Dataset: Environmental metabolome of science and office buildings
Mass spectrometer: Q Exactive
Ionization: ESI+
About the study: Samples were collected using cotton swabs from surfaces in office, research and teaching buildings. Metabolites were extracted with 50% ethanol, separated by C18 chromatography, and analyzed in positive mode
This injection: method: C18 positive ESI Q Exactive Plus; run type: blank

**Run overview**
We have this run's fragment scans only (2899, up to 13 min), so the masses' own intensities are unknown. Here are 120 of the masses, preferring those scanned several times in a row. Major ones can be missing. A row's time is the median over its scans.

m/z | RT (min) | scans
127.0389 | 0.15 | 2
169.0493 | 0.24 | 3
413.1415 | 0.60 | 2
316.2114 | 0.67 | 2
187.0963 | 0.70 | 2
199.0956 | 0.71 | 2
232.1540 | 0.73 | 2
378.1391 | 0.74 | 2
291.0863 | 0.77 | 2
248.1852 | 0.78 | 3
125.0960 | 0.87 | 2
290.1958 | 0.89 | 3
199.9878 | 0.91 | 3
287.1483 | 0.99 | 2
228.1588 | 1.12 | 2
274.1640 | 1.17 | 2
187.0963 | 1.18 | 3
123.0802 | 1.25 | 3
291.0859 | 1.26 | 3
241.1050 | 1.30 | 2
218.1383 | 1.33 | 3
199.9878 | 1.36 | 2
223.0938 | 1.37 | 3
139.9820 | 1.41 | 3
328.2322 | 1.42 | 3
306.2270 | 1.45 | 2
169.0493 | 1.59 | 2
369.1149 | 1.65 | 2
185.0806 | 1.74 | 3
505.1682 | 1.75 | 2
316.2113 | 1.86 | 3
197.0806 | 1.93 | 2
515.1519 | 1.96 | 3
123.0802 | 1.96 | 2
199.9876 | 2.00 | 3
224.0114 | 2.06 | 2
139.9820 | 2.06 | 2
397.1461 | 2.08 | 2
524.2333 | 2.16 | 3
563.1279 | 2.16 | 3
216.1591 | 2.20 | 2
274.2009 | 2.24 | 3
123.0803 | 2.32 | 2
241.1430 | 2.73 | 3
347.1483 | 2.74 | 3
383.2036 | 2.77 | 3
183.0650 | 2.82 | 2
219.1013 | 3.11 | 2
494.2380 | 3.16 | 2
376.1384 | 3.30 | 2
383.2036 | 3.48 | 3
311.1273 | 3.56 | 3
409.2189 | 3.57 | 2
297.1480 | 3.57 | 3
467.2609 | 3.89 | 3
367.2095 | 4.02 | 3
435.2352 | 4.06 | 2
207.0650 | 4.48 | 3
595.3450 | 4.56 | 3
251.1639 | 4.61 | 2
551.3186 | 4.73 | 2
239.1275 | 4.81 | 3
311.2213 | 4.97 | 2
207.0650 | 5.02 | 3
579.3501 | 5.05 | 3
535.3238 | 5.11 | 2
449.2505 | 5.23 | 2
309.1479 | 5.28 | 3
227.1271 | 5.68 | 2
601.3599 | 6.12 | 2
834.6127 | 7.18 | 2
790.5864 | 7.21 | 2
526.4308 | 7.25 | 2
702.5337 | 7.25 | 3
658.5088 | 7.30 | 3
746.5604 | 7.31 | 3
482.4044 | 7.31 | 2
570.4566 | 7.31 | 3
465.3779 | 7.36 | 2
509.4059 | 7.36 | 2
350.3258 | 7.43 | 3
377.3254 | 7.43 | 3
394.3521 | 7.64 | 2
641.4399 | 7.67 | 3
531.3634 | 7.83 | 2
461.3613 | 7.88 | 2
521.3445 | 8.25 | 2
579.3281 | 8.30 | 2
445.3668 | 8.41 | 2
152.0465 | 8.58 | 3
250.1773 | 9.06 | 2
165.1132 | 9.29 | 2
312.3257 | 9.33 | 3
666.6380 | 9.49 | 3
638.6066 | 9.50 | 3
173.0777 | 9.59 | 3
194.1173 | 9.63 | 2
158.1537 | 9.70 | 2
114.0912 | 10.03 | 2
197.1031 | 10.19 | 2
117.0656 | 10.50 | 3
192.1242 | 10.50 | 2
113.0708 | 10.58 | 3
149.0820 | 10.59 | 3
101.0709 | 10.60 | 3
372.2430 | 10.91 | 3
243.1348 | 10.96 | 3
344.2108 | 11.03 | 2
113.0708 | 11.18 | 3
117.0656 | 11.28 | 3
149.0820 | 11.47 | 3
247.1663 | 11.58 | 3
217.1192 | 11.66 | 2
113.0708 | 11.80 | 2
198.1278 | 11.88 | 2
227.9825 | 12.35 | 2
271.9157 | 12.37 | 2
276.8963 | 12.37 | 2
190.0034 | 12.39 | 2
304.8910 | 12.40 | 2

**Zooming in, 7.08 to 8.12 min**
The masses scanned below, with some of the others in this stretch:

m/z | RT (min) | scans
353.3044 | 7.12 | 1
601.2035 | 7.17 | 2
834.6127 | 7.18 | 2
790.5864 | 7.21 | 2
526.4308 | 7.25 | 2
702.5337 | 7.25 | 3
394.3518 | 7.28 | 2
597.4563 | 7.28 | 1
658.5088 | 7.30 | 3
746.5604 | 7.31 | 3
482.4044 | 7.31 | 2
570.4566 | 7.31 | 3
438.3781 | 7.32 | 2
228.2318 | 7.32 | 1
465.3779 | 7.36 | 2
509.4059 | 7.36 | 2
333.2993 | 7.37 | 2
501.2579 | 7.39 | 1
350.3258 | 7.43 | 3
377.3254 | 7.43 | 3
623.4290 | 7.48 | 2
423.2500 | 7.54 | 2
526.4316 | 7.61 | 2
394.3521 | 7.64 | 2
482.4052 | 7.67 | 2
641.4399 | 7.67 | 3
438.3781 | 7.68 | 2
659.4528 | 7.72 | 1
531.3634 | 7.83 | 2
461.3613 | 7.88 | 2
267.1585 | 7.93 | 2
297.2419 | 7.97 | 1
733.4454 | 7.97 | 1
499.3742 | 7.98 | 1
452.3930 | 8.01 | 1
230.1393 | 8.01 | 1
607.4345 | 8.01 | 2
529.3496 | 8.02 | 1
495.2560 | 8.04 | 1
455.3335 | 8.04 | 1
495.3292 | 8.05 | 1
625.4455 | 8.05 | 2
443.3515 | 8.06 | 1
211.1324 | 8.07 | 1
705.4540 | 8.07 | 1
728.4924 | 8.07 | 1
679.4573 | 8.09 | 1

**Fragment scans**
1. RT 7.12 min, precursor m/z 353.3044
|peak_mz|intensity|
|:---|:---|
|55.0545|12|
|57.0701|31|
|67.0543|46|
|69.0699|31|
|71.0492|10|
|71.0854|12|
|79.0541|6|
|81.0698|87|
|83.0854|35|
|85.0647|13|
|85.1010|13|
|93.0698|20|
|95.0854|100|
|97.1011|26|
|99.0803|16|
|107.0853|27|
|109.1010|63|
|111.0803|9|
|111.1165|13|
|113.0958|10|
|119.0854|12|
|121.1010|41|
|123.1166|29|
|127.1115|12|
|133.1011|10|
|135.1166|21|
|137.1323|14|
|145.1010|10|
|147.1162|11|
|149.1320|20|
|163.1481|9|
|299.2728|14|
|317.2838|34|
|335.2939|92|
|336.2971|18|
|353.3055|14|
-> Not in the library, but it fragments like FA 18:1 offset by +70.0419 = +C4H6O. Formula C22H40O3, [M+H]+. Treat the relationship as a lead only.
Annotated peaks:
353.3055: C22H41O3+ (precursor)
335.2939: C22H39O2+ (loss of H2O)
317.2838: C22H37O+ (loss of 2 H2O)
163.1481: C12H19+
149.1320: C11H17+
137.1323: C10H17+
135.1166: C10H15+
133.1011: C10H13+
127.1115: C8H15O+
123.1166: C9H15+
121.1010: C9H13+
119.0854: C9H11+
113.0958: C7H13O+
111.1165: C8H15+
111.0803: C7H11O+
109.1010: C8H13+
107.0853: C8H11+
99.0803: C6H11O+
97.1011: C7H13+
95.0854: C7H11+
93.0698: C7H9+
85.1010: C6H13+
85.0647: C5H9O+
83.0854: C6H11+
81.0698: C6H9+
79.0541: C6H7+
71.0854: C5H11+
71.0492: C4H7O+
69.0699: C5H9+
67.0543: C5H7+
57.0701: C4H9+
55.0545: C4H7+

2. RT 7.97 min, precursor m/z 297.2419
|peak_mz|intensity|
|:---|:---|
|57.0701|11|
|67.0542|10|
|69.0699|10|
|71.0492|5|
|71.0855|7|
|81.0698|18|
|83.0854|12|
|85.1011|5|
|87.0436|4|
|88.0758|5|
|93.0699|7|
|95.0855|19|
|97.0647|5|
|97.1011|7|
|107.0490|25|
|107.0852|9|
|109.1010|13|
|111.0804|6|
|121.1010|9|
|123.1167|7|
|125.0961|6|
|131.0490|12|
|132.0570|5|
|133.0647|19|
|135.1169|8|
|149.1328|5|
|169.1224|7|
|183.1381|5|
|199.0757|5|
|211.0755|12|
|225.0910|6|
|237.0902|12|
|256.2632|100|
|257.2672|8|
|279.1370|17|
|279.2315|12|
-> Composition C18H33O3+; not identified further.

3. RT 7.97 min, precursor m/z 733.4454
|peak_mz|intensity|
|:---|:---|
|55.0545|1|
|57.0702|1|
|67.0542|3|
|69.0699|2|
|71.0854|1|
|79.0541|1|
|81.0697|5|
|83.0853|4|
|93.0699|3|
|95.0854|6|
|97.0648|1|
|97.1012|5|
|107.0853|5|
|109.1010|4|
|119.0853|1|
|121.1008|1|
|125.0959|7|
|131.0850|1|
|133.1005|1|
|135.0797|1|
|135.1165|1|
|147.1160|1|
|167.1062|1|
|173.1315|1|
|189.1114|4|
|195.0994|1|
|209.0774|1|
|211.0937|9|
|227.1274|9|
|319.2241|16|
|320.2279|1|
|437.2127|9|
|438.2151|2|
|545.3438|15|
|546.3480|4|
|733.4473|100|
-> By mass alone: 135.1165 C10H15+, 131.0850 C10H11+, 125.0959 C8H13O+, 121.1008 C9H13+, 119.0853 C9H11+, 109.1010 C8H13+, 107.0853 C8H11+, 97.1012 C7H13+, 97.0648 C6H9O+, 95.0854 C7H11+, 93.0699 C7H9+, 83.0853 C6H11+, 81.0697 C6H9+, 79.0541 C6H7+, 71.0854 C5H11+, 69.0699 C5H9+, 67.0542 C5H7+, 57.0702 C4H9+, 55.0545 C4H7+. No confident formula. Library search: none.

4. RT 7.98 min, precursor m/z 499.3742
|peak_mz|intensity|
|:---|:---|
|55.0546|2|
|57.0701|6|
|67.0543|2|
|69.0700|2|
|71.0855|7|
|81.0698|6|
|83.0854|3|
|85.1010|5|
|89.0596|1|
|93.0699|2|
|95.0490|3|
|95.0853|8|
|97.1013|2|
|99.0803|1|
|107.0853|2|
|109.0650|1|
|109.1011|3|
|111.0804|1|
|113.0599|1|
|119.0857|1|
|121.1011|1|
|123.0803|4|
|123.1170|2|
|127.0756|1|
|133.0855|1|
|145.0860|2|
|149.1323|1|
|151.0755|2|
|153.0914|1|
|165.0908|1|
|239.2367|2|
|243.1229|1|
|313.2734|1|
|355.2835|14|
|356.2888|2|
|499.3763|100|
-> By mass alone: 165.0908 C10H13O2+, 151.0755 C9H11O2+, 149.1323 C11H17+, 145.0860 C7H13O3+, 133.0855 C6H13O3+, 127.0756 C7H11O2+, 123.1170 C9H15+, 123.0803 C8H11O+, 113.0599 C6H9O2+, 109.1011 C8H13+, 107.0853 C8H11+, 99.0803 C6H11O+, 97.1013 C7H13+, 95.0853 C7H11+, 95.0490 C6H7O+, 93.0699 C7H9+, 89.0596 C4H9O2+, 85.1010 C6H13+, 83.0854 C6H11+, 81.0698 C6H9+, 71.0855 C5H11+, 69.0700 C5H9+, 67.0543 C5H7+, 57.0701 C4H9+, 55.0546 C4H7+. Tentative formulas, best first: C27H51N2O6+ 0.42. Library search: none.

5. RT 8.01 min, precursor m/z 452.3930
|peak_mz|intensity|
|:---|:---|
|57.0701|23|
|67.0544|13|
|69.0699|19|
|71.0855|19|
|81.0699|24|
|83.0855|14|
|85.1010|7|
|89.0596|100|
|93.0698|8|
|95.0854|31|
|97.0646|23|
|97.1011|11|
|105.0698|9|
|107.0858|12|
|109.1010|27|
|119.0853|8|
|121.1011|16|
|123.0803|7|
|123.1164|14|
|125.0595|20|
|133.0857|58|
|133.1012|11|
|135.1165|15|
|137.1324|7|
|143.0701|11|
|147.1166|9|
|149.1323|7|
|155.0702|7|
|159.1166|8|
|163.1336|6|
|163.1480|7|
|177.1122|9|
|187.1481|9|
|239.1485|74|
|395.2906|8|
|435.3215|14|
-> Ion C24H54NO6+, likely [M+NH4]+ of C24H50O6; structure open. Class: Organooxygen compounds. This scan alone may not settle the call.
Annotated peaks:
239.1485: C10H23O6+
187.1481: C14H19+
163.1480: C12H19+
163.1336: C8H19O3+
159.1166: C12H15+
155.0702: C8H11O3+
149.1323: C11H17+
147.1166: C11H15+
143.0701: C7H11O3+
137.1324: C10H17+
135.1165: C10H15+
133.1012: C10H13+
125.0595: C7H9O2+
123.1164: C9H15+
123.0803: C8H11O+
121.1011: C9H13+
119.0853: C9H11+
109.1010: C8H13+
107.0858: C8H11+
105.0698: C8H9+
97.1011: C7H13+
97.0646: C6H9O+
95.0854: C7H11+
93.0698: C7H9+
85.1010: C6H13+
83.0855: C6H11+
81.0699: C6H9+
71.0855: C5H11+
69.0699: C5H9+
67.0544: C5H7+
57.0701: C4H9+
Ranked candidates for C24H50O6 [M+NH4]+:
CCCCCCCCCCCCCCOCCOCCOCCOCCOCCO 37%
something else 63%

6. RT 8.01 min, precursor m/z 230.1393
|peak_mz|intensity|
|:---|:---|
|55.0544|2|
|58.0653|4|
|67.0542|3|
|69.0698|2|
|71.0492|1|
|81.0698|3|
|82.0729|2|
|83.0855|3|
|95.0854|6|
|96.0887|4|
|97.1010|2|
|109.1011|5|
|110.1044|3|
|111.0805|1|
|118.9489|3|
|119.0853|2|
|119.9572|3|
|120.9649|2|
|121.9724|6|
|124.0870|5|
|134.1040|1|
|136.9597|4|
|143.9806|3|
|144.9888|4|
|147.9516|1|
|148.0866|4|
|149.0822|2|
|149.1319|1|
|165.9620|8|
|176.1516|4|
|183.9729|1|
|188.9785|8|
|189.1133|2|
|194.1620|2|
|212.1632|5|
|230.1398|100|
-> Ion formula probably C12H16N5+. This spectrum alone may not be enough to confirm it.

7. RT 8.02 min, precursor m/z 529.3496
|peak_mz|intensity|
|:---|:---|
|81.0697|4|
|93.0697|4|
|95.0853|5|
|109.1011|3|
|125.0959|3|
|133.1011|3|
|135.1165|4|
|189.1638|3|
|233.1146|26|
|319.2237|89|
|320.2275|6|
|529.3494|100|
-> Ion C30H50NaO6+, likely [M+Na]+ of C30H50O6; structure open.
Annotated peaks:
529.3494: C30H50NaO6+ (precursor)
319.2237: C18H32NaO3+
233.1146: C12H18NaO3+
95.0853: C7H11+
93.0697: C7H9+
81.0697: C6H9+

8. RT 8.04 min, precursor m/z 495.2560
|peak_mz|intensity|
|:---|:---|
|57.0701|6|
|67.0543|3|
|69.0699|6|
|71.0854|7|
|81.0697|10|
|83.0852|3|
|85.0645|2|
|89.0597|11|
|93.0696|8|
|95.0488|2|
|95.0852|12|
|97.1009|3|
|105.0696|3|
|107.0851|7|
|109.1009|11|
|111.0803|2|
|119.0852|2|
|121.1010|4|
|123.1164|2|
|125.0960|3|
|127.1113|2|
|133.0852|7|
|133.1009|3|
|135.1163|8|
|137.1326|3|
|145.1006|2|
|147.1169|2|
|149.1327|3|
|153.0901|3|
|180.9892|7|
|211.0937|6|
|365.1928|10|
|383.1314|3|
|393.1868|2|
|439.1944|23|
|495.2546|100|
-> Losses from the precursor: C4H8 to 439.1944. By mass alone: 149.1327 C11H17+, 147.1169 C11H15+, 145.1006 C11H13+, 137.1326 C10H17+, 135.1163 C10H15+, 133.1009 C10H13+, 127.1113 C8H15O+, 125.0960 C8H13O+, 123.1164 C9H15+, 121.1010 C9H13+, 119.0852 C9H11+, 111.0803 C7H11O+, 109.1009 C8H13+, 107.0851 C8H11+, 105.0696 C8H9+, 97.1009 C7H13+, 95.0852 C7H11+, 95.0488 C6H7O+, 93.0696 C7H9+, 89.0597 C4H9O2+, 85.0645 C5H9O+, 83.0852 C6H11+, 81.0697 C6H9+, 71.0854 C5H11+, 69.0699 C5H9+, 67.0543 C5H7+, 57.0701 C4H9+. Tentative formulas, best first: C24H40NaO9+ 0.25. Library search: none.

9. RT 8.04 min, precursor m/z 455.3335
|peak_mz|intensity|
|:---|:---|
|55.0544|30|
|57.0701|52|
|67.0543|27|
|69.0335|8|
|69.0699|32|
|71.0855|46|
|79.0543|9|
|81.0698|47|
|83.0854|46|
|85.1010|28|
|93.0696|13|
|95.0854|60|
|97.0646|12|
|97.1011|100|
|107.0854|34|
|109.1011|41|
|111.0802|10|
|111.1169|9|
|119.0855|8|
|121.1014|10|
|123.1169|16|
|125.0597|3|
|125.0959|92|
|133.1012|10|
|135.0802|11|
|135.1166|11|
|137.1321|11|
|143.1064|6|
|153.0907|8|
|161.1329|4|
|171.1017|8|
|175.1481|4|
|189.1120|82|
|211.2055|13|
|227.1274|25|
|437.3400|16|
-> By mass alone: 171.1017 C9H15O3+, 153.0907 C9H13O2+, 143.1064 C8H15O2+, 137.1321 C10H17+, 135.1166 C10H15+, 135.0802 C9H11O+, 133.1012 C10H13+, 125.0959 C8H13O+, 123.1169 C9H15+, 121.1014 C9H13+, 119.0855 C9H11+, 111.1169 C8H15+, 111.0802 C7H11O+, 109.1011 C8H13+, 107.0854 C8H11+, 97.1011 C7H13+, 97.0646 C6H9O+, 95.0854 C7H11+, 93.0696 C7H9+, 85.1010 C6H13+, 83.0854 C6H11+, 81.0698 C6H9+, 79.0543 C6H7+, 71.0855 C5H11+, 69.0699 C5H9+, 69.0335 C4H5O+, 67.0543 C5H7+, 57.0701 C4H9+, 55.0544 C4H7+. Tentative formulas, best first: C24H48NaO6+ 0.13. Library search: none.

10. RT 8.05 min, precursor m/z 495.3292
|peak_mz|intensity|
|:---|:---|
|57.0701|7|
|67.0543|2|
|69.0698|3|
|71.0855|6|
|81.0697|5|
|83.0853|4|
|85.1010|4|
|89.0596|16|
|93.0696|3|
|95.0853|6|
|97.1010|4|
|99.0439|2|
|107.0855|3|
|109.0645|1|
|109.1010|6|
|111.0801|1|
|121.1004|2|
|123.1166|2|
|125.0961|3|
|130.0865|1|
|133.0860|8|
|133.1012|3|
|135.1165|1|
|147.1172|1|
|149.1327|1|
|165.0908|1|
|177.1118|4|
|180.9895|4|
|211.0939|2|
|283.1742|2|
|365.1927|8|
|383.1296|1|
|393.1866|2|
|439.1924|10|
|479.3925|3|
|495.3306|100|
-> Ion C26H48NaO7+, likely [M+Na]+ of C26H48O7; structure open. This scan alone may not settle the call.
Annotated peaks:
495.3306: C26H48NaO7+ (precursor)
365.1927: C18H30NaO6+
283.1742: C12H27O7+
211.0939: C9H16NaO4+
165.0908: C10H13O2+
149.1327: C11H17+
147.1172: C11H15+
135.1165: C10H15+
133.1012: C10H13+
125.0961: C8H13O+
123.1166: C9H15+
121.1004: C9H13+
111.0801: C7H11O+
109.1010: C8H13+
109.0645: C7H9O+
107.0855: C8H11+
99.0439: C5H7O2+
97.1010: C7H13+
95.0853: C7H11+
93.0696: C7H9+
85.1010: C6H13+
83.0853: C6H11+
81.0697: C6H9+
71.0855: C5H11+
69.0698: C5H9+
67.0543: C5H7+
57.0701: C4H9+

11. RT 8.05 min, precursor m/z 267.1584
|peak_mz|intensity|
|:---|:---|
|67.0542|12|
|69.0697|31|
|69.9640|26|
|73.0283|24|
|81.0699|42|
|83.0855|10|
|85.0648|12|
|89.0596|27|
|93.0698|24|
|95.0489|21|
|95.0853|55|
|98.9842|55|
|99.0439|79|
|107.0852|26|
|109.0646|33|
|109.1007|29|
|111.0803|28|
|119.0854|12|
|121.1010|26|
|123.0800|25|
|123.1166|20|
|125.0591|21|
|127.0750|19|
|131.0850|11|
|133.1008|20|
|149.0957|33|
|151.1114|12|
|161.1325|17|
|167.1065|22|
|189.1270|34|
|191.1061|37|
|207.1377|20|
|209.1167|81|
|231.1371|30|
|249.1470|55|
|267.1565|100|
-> Losses from the precursor: H2O to 249.1470, 2 H2O to 231.1371, C2H4O2 to 207.1377, C6H10O4 to 121.1010. By mass alone: 167.1065 C10H15O2+, 161.1325 C12H17+, 151.1114 C10H15O+, 149.0957 C10H13O+, 133.1008 C10H13+, 131.0850 C10H11+, 127.0750 C7H11O2+, 125.0591 C7H9O2+, 123.1166 C9H15+, 123.0800 C8H11O+, 121.1010 C9H13+, 119.0854 C9H11+, 111.0803 C7H11O+, 109.1007 C8H13+, 109.0646 C7H9O+, 107.0852 C8H11+, 99.0439 C5H7O2+, 95.0853 C7H11+, 95.0489 C6H7O+, 93.0698 C7H9+, 89.0596 C4H9O2+, 85.0648 C5H9O+, 83.0855 C6H11+, 81.0699 C6H9+, 73.0283 C3H5O2+, 69.0697 C5H9+, 67.0542 C5H7+. No confident formula. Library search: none.

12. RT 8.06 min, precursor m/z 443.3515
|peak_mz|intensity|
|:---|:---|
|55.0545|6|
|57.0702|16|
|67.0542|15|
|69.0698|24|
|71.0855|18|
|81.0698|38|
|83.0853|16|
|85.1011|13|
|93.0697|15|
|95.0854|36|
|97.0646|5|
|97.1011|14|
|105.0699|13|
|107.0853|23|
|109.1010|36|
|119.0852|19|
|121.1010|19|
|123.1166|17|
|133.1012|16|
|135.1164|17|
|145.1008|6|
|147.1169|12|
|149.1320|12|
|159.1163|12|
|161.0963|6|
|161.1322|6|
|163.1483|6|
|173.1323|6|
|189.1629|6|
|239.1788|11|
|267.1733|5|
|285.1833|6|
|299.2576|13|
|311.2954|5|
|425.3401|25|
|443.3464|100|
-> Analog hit: Panaxatriol | CC1(C)CCCC(C)(C2CCC3(C)C2C(O)CC2C4(C)CCC(O)C(C)(C)C4C(O)CC23C)O1 | [M+H-H2O]+ | delta -16.0313 | -CH4. That gives C29H47O3+. The formula is firmer than the structure.
Annotated peaks:
443.3464: C29H47O3+ (precursor)
425.3401: C29H45O2+ (loss of H2O)
189.1629: C14H21+
173.1323: C13H17+
163.1483: C12H19+
161.1322: C12H17+
159.1163: C12H15+
149.1320: C11H17+
147.1169: C11H15+
145.1008: C11H13+
135.1164: C10H15+
133.1012: C10H13+
123.1166: C9H15+
121.1010: C9H13+
119.0852: C9H11+
109.1010: C8H13+
107.0853: C8H11+
105.0699: C8H9+
95.0854: C7H11+
93.0697: C7H9+
83.0853: C6H11+
81.0698: C6H9+
69.0698: C5H9+
67.0542: C5H7+
57.0702: C4H9+

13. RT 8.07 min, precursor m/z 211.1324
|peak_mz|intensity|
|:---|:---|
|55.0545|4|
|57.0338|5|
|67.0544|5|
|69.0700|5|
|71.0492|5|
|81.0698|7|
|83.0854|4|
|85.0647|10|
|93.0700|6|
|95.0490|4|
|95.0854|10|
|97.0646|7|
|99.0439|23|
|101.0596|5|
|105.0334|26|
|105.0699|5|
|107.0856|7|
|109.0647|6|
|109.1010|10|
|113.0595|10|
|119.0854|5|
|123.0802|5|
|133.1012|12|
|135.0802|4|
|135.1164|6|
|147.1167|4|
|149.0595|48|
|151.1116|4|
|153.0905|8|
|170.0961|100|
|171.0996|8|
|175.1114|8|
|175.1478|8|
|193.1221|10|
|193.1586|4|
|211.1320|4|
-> Ion C12H19O3+, likely [M+H]+ of C12H18O3; structure open.
Annotated peaks:
211.1320: C12H19O3+ (precursor)
193.1221: C12H17O2+ (loss of H2O)
175.1114: C12H15O+ (loss of 2 H2O)
153.0905: C9H13O2+ (loss of C3H6O)
149.0595: C9H9O2+
147.1167: C11H15+ (loss of CH2O2 + H2O)
135.1164: C10H15+ (loss of C2H4O3)
135.0802: C9H11O+ (loss of C3H8O2)
133.1012: C10H13+ (loss of C2H6O3)
123.0802: C8H11O+ (loss of C4H8O2)
119.0854: C9H11+ (loss of C3H8O3)
113.0595: C6H9O2+ (loss of C6H10O)
109.1010: C8H13+
109.0647: C7H9O+
107.0856: C8H11+
105.0699: C8H9+
105.0334: C7H5O+
101.0596: C5H9O2+
99.0439: C5H7O2+
97.0646: C6H9O+
95.0854: C7H11+
95.0490: C6H7O+
93.0700: C7H9+
85.0647: C5H9O+
83.0854: C6H11+
81.0698: C6H9+
71.0492: C4H7O+
69.0700: C5H9+
67.0544: C5H7+
57.0338: C3H5O+
55.0545: C4H7+

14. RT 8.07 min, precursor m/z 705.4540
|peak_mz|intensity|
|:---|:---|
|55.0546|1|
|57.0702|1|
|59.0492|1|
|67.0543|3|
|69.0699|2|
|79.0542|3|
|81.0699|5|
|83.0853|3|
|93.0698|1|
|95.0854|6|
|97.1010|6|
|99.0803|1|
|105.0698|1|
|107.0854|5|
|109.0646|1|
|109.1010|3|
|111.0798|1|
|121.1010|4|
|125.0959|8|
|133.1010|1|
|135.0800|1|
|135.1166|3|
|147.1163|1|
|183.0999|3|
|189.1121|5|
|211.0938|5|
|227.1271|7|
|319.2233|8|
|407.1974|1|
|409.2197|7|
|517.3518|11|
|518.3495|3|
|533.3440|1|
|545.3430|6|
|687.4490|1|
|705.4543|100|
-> Ion formula probably C38H66NaO10+.
Annotated peaks:
705.4543: C38H66NaO10+ (precursor)
545.3430: C30H50NaO7+
533.3440: C29H50NaO7+
517.3518: C31H49O6+
409.2197: C20H34NaO7+
319.2233: C18H32NaO3+
227.1271: C12H19O4+
211.0938: C9H16NaO4+
189.1121: C9H17O4+
183.0999: C8H16NaO3+
147.1163: C11H15+
135.1166: C10H15+
135.0800: C9H11O+
133.1010: C10H13+
125.0959: C8H13O+
121.1010: C9H13+
111.0798: C7H11O+
109.1010: C8H13+
109.0646: C7H9O+
107.0854: C8H11+
105.0698: C8H9+
99.0803: C6H11O+
97.1010: C7H13+
95.0854: C7H11+
93.0698: C7H9+
83.0853: C6H11+
81.0699: C6H9+
79.0542: C6H7+
69.0699: C5H9+
67.0543: C5H7+
59.0492: C3H7O+
57.0702: C4H9+
55.0546: C4H7+

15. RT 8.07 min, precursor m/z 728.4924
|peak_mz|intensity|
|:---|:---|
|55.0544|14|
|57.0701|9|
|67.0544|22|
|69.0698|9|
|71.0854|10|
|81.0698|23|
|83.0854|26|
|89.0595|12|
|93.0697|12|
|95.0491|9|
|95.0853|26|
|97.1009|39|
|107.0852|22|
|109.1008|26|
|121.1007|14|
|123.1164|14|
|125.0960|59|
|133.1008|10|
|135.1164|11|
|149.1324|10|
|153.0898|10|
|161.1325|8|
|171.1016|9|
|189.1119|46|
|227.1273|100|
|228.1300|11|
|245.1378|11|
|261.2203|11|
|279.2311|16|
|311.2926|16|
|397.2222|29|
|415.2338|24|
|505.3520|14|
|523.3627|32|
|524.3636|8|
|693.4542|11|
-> Ion formula probably C39H70NO11+.
Annotated peaks:
693.4542: C39H65O10+ (loss of H2O + NH3)
523.3627: C30H51O7+
505.3520: C30H49O6+
397.2222: C21H33O7+
279.2311: C18H31O2+
261.2203: C18H29O+
245.1378: C12H21O5+
227.1273: C12H19O4+
189.1119: C9H17O4+
171.1016: C9H15O3+
161.1325: C12H17+
153.0898: C9H13O2+
149.1324: C11H17+
135.1164: C10H15+
133.1008: C10H13+
125.0960: C8H13O+
123.1164: C9H15+
121.1007: C9H13+
109.1008: C8H13+
107.0852: C8H11+
97.1009: C7H13+
95.0853: C7H11+
95.0491: C6H7O+
93.0697: C7H9+
83.0854: C6H11+
81.0698: C6H9+
71.0854: C5H11+
69.0698: C5H9+
67.0544: C5H7+
57.0701: C4H9+
55.0544: C4H7+

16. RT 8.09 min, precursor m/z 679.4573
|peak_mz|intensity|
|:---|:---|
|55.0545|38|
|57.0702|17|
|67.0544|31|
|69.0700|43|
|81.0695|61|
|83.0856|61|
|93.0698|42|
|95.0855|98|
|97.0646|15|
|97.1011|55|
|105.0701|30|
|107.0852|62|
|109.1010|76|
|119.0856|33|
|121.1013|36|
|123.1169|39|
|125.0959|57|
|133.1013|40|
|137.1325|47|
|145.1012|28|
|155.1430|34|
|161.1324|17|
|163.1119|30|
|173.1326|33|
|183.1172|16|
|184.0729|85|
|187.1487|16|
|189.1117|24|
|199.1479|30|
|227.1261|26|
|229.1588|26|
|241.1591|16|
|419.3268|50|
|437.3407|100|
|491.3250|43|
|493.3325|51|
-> By mass alone: 173.1326 C13H17+, 163.1119 C11H15O+, 161.1324 C12H17+, 155.1430 C10H19O+, 145.1012 C11H13+, 137.1325 C10H17+, 133.1013 C10H13+, 125.0959 C8H13O+, 123.1169 C9H15+, 121.1013 C9H13+, 119.0856 C9H11+, 109.1010 C8H13+, 107.0852 C8H11+, 105.0701 C8H9+, 97.1011 C7H13+, 97.0646 C6H9O+, 95.0855 C7H11+, 93.0698 C7H9+, 83.0856 C6H11+, 81.0695 C6H9+, 69.0700 C5H9+, 67.0544 C5H7+, 57.0702 C4H9+, 55.0545 C4H7+. No confident formula. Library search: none.

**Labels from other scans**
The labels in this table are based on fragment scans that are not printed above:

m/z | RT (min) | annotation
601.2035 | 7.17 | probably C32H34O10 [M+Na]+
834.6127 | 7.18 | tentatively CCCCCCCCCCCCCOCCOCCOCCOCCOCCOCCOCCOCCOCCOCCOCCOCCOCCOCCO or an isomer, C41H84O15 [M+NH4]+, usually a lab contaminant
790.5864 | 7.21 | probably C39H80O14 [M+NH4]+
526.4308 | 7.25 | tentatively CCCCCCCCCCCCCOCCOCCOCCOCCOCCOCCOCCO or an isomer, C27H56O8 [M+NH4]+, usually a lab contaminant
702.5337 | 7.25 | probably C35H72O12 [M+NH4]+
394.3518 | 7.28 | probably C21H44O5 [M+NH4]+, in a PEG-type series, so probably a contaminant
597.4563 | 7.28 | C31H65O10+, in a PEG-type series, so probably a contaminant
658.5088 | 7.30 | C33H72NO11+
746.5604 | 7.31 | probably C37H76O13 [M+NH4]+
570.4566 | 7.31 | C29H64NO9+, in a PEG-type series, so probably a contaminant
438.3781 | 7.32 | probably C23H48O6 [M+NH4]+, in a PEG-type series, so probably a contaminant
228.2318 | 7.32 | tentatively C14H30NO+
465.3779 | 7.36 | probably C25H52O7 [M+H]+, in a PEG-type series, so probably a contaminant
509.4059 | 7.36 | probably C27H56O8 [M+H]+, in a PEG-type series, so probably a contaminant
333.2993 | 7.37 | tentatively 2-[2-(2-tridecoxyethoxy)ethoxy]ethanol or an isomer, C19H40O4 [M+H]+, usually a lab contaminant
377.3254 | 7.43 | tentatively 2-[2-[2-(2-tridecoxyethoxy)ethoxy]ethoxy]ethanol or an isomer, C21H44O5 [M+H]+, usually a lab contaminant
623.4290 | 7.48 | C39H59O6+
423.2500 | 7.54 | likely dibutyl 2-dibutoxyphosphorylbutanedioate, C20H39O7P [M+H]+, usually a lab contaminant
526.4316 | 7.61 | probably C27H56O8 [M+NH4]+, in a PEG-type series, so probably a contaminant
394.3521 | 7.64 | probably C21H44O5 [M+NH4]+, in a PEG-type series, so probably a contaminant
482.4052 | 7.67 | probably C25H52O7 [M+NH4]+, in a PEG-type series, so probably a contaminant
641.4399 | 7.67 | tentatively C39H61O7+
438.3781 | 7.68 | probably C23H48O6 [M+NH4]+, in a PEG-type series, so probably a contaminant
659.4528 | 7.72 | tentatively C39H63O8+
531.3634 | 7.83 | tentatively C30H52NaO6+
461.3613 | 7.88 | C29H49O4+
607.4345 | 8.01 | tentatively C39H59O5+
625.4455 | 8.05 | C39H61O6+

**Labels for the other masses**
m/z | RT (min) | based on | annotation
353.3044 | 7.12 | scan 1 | probably C22H40O3 [M+H]+
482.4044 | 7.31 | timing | probably [M+NH4]+ of the molecule that gives 465.3779 (C25H52O7), in a PEG-type series, so probably a contaminant
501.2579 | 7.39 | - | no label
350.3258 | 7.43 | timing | probably [M+NH4]+ of the molecule that gives 333.2993 (tentatively 2-[2-(2-tridecoxyethoxy)ethoxy]ethanol or an isomer), usually a lab contaminant
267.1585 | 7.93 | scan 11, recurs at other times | no label (perhaps background, or a peak's tail)
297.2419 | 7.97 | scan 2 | probably C18H33O3+
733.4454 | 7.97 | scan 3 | no label
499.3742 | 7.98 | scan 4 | no label
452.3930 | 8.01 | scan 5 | probably C24H50O6 [M+NH4]+, in a PEG-type series, so probably a contaminant
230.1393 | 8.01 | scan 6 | tentatively C12H16N5+
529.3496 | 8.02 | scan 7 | probably C30H50O6 [M+Na]+
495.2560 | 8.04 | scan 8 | no label
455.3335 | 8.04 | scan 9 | no label
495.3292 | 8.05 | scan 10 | probably C26H48O7 [M+Na]+
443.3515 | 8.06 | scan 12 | C29H47O3+
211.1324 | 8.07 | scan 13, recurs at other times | probably C12H18O3 [M+H]+ (perhaps background, or a peak's tail)
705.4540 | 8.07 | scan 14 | tentatively C38H66NaO10+
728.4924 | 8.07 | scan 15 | tentatively C39H70NO11+
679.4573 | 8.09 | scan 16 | no label

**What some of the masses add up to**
- At 7.36 min, 2 masses probably come from one molecule, C25H52O7, in a PEG-type series, so probably a contaminant: 465.3779 [M+H]+ and 482.4044 [M+NH4]+.
- At 7.37 min, 2 masses probably come from one molecule, tentatively 2-[2-(2-tridecoxyethoxy)ethoxy]ethanol or an isomer (C19H40O4), usually a lab contaminant: 333.2993 [M+H]+ and 350.3258 [M+NH4]+.